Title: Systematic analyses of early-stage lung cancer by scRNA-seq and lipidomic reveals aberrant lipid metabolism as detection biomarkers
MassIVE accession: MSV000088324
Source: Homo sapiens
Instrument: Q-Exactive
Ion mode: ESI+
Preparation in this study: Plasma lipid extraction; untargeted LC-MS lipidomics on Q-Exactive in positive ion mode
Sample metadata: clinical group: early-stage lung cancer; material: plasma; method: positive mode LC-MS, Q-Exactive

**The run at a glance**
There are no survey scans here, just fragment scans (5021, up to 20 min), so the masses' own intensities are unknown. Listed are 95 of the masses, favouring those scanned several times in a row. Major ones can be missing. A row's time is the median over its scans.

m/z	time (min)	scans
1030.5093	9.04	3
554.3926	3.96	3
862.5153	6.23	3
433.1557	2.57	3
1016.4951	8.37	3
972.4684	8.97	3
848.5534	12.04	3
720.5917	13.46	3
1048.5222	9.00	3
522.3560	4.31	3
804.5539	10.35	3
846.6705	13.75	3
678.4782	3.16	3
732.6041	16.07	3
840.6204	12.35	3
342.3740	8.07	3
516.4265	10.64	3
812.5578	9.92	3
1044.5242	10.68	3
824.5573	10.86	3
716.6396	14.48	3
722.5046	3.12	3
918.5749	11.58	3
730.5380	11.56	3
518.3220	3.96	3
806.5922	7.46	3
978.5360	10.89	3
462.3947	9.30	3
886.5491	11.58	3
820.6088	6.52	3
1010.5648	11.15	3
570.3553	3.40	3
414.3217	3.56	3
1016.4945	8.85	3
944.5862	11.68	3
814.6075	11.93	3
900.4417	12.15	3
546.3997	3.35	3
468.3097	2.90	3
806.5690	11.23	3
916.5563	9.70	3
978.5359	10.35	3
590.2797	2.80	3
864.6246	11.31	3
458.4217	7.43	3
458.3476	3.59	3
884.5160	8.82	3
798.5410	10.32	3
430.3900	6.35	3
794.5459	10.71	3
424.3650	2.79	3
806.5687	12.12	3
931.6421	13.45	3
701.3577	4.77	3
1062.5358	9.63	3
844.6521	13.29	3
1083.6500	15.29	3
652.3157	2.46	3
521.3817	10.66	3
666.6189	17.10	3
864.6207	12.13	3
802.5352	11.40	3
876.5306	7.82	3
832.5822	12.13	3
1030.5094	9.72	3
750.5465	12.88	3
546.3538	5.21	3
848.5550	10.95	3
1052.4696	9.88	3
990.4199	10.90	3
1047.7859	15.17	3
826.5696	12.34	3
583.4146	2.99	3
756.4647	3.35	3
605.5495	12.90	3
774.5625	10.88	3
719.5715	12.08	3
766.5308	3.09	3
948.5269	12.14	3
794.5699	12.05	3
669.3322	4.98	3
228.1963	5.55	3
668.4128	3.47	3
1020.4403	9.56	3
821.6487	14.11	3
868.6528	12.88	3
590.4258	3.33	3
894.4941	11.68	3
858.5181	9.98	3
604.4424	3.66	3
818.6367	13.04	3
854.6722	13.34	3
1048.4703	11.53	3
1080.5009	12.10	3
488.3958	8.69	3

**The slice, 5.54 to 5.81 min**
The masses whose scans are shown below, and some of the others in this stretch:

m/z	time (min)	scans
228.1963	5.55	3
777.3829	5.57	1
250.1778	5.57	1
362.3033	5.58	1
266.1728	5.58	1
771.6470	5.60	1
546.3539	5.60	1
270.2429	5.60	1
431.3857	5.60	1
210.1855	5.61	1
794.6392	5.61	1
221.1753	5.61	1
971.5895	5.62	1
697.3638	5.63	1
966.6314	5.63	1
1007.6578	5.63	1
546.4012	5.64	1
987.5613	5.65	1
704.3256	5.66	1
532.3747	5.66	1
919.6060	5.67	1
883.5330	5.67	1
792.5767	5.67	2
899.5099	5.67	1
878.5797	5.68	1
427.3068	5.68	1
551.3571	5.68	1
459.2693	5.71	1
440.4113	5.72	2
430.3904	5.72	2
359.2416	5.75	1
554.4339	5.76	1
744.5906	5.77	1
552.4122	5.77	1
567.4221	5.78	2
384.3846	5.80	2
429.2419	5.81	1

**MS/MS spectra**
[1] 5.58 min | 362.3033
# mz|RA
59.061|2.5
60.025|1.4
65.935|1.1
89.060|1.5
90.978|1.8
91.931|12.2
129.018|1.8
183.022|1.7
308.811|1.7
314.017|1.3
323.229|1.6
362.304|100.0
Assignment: Ion formula C21H41NNaO2+; adduct and structure open. This ion alone may not settle the call.

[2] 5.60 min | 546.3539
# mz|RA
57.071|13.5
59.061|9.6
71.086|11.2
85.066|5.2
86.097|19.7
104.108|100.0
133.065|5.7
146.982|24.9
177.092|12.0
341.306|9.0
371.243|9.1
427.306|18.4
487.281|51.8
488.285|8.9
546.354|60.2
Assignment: Ion C26H54NNaO7P+, likely [M+Na]+ of C26H54NO7P; structure open. Likely class: Glycerophospholipids.
Peaks: 57.071: C4H9+; 71.086: C5H11+; 85.066: C5H9O+; 86.097: C5H12N+; 104.108: C5H14NO+; 133.065: C9H9O+; 146.982: C2H5NaO4P+; 177.092: C11H13O2+; 341.306: C21H41O3+; 487.281: C23H45NaO7P+ loss of C3H9N; 546.354: C26H54NNaO7P+ precursor

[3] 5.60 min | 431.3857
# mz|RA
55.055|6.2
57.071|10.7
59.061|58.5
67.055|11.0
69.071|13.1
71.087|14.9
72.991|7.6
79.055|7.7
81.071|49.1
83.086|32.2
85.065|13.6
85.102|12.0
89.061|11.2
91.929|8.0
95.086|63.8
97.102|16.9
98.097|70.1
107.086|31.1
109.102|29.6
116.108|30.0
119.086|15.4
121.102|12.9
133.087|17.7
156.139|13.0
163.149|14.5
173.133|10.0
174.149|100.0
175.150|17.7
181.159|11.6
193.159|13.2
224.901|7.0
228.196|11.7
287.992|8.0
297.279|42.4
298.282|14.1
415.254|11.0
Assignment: Small ions: 163.149 C12H19+, 121.102 C9H13+, 119.086 C9H11+, 109.102 C8H13+, 107.086 C8H11+, 98.097 C6H12N+, 97.102 C7H13+, 95.086 C7H11+, 89.061 C4H9O2+, 85.102 C6H13+, 83.086 C6H11+, 81.071 C6H9+, 79.055 C6H7+, 71.087 C5H11+, 69.071 C5H9+, 67.055 C5H7+, 59.061 C2H7N2+, 57.071 C4H9+, 55.055 C4H7+. Formula: undetermined. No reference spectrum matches.

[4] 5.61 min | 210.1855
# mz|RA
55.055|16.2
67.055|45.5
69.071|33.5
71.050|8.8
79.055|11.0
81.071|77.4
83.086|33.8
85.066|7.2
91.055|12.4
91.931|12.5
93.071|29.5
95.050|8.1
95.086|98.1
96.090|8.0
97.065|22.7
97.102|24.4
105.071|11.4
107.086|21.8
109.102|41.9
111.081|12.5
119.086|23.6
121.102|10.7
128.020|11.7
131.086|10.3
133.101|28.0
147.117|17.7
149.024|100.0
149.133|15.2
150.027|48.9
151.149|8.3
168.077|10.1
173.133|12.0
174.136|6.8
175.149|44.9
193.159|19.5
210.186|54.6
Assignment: Ion formula C13H24NO+; adduct and structure open.
Peaks: 55.055: C4H7+ loss of C9H17NO; 67.055: C5H7+ loss of C8H17NO; 69.071: C5H9+ loss of C8H15NO; 71.050: C4H7O+ loss of C9H17N; 79.055: C6H7+ loss of C7H17NO; 81.071: C6H9+ loss of C7H15NO; 83.086: C6H11+ loss of C7H13NO; 85.066: C5H9O+ loss of C8H15N; 91.055: C7H7+; 93.071: C7H9+ loss of C6H15NO; 95.050: C6H7O+ loss of C7H17N; 95.086: C7H11+ loss of C6H13NO; 97.065: C6H9O+ loss of C7H15N; 97.102: C7H13+ loss of C6H11NO; 105.071: C8H9+; 107.086: C8H11+ loss of C5H13NO; 109.102: C8H13+ loss of C5H11NO; 111.081: C7H11O+ loss of C6H13N; 121.102: C9H13+ loss of C4H11NO; 133.101: C10H13+; 147.117: C11H15+; 149.133: C11H17+ loss of C2H7NO; 151.149: C11H19+ loss of C2H5NO; 175.149: C13H19+ loss of H2O + NH3; 193.159: C13H21O+ loss of NH3; 210.186: C13H24NO+ precursor

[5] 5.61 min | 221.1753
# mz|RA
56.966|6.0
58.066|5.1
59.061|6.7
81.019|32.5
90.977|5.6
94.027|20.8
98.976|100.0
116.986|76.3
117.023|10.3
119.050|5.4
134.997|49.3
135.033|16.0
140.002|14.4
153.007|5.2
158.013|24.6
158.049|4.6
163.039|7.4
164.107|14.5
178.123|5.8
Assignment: Small ions: 59.061 C2H7N2+, 58.066 C3H8N+. Formula: undetermined. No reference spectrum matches.

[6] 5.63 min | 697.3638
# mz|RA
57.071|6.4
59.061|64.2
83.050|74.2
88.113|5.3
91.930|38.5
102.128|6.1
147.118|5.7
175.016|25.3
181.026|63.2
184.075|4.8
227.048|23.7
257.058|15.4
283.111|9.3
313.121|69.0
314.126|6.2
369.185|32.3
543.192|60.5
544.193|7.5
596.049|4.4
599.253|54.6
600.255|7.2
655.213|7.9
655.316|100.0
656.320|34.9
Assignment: Small ions: 147.118 C11H15+, 102.128 C6H16N+, 88.113 C5H14N+, 59.061 C2H7N2+, 57.071 C4H9+. Formula: undetermined. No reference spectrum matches.

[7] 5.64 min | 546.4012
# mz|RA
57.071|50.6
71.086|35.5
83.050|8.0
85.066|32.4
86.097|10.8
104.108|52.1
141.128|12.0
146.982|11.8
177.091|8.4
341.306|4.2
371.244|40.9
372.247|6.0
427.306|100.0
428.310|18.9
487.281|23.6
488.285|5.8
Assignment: Ion formula probably C29H56NO8+. This spectrum alone may not be enough to confirm it.
Peaks: 57.071: C4H9+; 71.086: C5H11+; 83.050: C5H7O+; 85.066: C5H9O+; 141.128: C9H17O+; 177.091: C11H13O2+; 341.306: C21H41O3+; 371.244: C20H35O6+ loss of C9H21NO2; 427.306: C24H43O6+ loss of C5H13NO2

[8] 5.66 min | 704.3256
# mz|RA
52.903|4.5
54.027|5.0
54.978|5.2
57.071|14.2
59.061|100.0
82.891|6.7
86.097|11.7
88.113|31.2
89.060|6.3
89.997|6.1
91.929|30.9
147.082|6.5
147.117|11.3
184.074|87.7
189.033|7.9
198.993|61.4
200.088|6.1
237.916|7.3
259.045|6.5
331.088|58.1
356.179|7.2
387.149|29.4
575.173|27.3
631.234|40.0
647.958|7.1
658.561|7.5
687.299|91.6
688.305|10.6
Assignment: Mass differences fit NH3 to 687.299. Small ions: 147.117 C11H15+, 89.060 C4H9O2+, 88.113 C5H14N+, 86.097 C5H12N+, 59.061 C2H7N2+, 57.071 C4H9+. Formula: undetermined. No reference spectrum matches.

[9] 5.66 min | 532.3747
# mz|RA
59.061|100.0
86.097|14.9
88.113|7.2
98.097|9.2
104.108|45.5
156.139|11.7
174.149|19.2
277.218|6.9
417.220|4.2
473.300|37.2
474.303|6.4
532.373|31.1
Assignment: Ion C26H56NNaO6P+, likely [M+Na]+ of C26H56NO6P; structure open. Likely class: Glycerophospholipids.
Peaks: 86.097: C5H12N+; 88.113: C5H14N+; 98.097: C6H12N+; 104.108: C5H14NO+; 156.139: C9H18NO+; 174.149: C9H20NO2+; 277.218: C18H29O2+; 473.300: C23H47NaO6P+ loss of C3H9N; 532.373: C26H56NNaO6P+ precursor

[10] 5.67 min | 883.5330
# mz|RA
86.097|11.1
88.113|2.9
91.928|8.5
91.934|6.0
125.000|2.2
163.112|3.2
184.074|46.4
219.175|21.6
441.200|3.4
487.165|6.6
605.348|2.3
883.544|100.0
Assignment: Small ions: 88.113 C5H14N+, 86.097 C5H12N+. Formula: undetermined. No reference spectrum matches.

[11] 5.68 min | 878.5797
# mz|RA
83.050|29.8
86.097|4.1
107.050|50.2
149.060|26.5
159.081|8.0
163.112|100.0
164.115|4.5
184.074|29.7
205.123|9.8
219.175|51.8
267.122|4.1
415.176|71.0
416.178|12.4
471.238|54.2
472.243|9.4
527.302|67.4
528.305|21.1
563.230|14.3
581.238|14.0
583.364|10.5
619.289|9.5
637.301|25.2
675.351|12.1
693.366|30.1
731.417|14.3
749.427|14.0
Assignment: Ion C52H80NO10+, likely [M+NH4]+ of C52H76O10; structure open.
Peaks: 83.050: C5H7O+; 107.050: C7H7O+; 149.060: C9H9O2+; 159.081: C11H11O+; 163.112: C11H15O+; 205.123: C13H17O2+; 219.175: C15H23O+; 267.122: C14H19O5+; 415.176: C23H27O7+; 471.238: C27H35O7+; 527.302: C31H43O7+; 581.238: C32H37O10+; 583.364: C35H51O7+; 637.301: C36H45O10+; 693.366: C40H53O10+ loss of C12H27N; 749.427: C44H61O10+ loss of C8H19N

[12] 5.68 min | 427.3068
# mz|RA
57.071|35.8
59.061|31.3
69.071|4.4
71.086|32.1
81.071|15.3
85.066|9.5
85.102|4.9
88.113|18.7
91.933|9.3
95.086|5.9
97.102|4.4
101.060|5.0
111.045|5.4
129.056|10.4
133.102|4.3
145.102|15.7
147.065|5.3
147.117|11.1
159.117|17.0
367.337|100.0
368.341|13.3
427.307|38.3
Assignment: Small ions: 147.117 C11H15+, 145.102 C11H13+, 95.086 C7H11+, 88.113 C5H14N+, 81.071 C6H9+, 71.086 C5H11+, 59.061 C2H7N2+, 57.071 C4H9+. Formula: undetermined. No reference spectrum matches.

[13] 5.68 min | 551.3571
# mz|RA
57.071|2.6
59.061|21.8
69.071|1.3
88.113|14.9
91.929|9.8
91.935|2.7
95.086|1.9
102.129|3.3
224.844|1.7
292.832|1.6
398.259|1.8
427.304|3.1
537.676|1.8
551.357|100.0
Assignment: Small ions: 102.129 C6H16N+, 95.086 C7H11+, 88.113 C5H14N+, 69.071 C5H9+, 59.061 C2H7N2+, 57.071 C4H9+. Formula: undetermined. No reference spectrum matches.

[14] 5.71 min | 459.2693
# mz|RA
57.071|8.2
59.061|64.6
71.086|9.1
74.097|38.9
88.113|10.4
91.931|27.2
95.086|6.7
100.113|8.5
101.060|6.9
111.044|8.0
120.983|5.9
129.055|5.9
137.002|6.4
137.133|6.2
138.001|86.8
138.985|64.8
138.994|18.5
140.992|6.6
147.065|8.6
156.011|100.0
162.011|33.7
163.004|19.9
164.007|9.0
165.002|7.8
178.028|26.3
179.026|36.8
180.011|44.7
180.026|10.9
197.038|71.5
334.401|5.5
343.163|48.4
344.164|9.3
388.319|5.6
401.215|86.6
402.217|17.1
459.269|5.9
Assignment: Small ions: 137.133 C10H17+, 100.113 C6H14N+, 95.086 C7H11+, 88.113 C5H14N+, 74.097 C4H12N+, 71.086 C5H11+, 59.061 C2H7N2+, 57.071 C4H9+. Formula: undetermined. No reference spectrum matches.

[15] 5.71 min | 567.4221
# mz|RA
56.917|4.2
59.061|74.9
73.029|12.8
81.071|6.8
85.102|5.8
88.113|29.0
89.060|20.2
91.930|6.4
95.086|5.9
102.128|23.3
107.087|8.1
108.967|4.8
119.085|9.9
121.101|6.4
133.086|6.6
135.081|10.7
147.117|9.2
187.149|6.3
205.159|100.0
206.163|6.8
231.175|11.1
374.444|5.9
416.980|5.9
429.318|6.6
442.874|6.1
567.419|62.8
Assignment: Small ions: 147.117 C11H15+, 121.101 C9H13+, 107.087 C8H11+, 102.128 C6H16N+, 95.086 C7H11+, 89.060 C4H9O2+, 88.113 C5H14N+, 85.102 C6H13+, 81.071 C6H9+, 73.029 C3H5O2+, 59.061 C2H7N2+. Formula: undetermined. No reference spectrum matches.

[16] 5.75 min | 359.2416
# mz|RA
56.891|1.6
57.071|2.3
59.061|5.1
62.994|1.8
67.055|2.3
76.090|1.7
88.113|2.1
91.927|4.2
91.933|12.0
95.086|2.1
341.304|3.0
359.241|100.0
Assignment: Ion formula C17H36NaO6+; adduct and structure open. This ion alone may not settle the call.

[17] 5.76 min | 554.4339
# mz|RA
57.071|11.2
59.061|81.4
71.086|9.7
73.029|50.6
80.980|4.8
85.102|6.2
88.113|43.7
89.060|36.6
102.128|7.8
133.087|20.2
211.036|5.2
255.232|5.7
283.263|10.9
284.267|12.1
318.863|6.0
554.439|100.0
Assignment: Small ions: 102.128 C6H16N+, 89.060 C4H9O2+, 88.113 C5H14N+, 85.102 C6H13+, 73.029 C3H5O2+, 71.086 C5H11+, 59.061 C2H7N2+, 57.071 C4H9+. Formula: undetermined. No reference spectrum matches.

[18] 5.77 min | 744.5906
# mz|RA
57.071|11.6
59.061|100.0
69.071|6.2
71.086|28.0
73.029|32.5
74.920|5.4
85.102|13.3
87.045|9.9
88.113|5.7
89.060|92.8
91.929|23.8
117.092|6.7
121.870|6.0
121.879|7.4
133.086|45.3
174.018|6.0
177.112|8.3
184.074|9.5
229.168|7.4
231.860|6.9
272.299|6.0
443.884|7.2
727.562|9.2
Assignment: Small ions: 89.060 C4H9O2+, 88.113 C5H14N+, 87.045 C4H7O2+, 85.102 C6H13+, 73.029 C3H5O2+, 71.086 C5H11+, 69.071 C5H9+, 59.061 C2H7N2+, 57.071 C4H9+. Formula: undetermined. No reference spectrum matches.

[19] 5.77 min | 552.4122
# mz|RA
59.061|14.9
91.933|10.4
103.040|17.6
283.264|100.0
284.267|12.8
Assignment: [M+NH4]+ of C28H54O9; probably CCCCCCCCCCCCCCCC(=O)OCCOCCOCCOCCOCCOCC(=O)O or a near isomer.
Peaks: 103.040: C4H7O3+; 283.264: C18H35O2+

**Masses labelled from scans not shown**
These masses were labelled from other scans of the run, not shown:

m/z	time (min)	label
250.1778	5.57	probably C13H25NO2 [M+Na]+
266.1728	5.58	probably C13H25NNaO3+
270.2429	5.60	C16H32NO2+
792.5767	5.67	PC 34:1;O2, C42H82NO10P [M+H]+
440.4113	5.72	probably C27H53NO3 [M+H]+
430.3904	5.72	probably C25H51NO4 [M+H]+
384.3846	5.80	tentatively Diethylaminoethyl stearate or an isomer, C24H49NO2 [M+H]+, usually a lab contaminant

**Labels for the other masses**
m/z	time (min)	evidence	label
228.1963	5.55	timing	probably [M+H]+ of the molecule that gives 250.1778 (C13H25NO2)
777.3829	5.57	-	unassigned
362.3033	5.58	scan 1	probably C21H41NNaO2+
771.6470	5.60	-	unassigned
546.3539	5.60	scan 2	probably C26H54NO7P [M+Na]+
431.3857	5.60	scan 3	unassigned
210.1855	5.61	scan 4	C13H24NO+
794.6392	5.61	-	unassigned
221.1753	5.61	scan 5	unassigned
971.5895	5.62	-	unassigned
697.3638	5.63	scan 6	unassigned
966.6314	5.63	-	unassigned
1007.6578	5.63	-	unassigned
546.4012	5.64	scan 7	tentatively C29H56NO8+
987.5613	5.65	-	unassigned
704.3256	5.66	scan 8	unassigned
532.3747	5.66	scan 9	probably C26H56NO6P [M+Na]+
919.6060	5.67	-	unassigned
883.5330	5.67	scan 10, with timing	probably [M+Na]+ of the molecule that gives 878.5797 (C52H76O10)
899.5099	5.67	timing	probably [M+K]+ of the molecule that gives 878.5797 (C52H76O10)
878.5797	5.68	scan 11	probably C52H76O10 [M+NH4]+
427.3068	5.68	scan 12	unassigned
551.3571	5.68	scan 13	unassigned
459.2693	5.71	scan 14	unassigned
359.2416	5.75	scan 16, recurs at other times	probably C17H36NaO6+ (perhaps background, or a peak's tail)
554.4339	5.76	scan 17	unassigned
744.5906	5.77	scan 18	unassigned
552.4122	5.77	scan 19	likely CCCCCCCCCCCCCCCC(=O)OCCOCCOCCOCCOCCOCC(=O)O or an isomer, C28H54O9 [M+NH4]+, usually a lab contaminant
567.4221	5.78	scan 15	unassigned
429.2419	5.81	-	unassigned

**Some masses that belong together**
- At 5.57 min, 2 masses probably come from one molecule, C13H25NO2: 250.1778 [M+Na]+ and 228.1963 [M+H]+.
- At 5.68 min, 3 masses probably come from one molecule, C52H76O10: 878.5797 [M+NH4]+, 883.5330 [M+Na]+ and 899.5099 [M+K]+.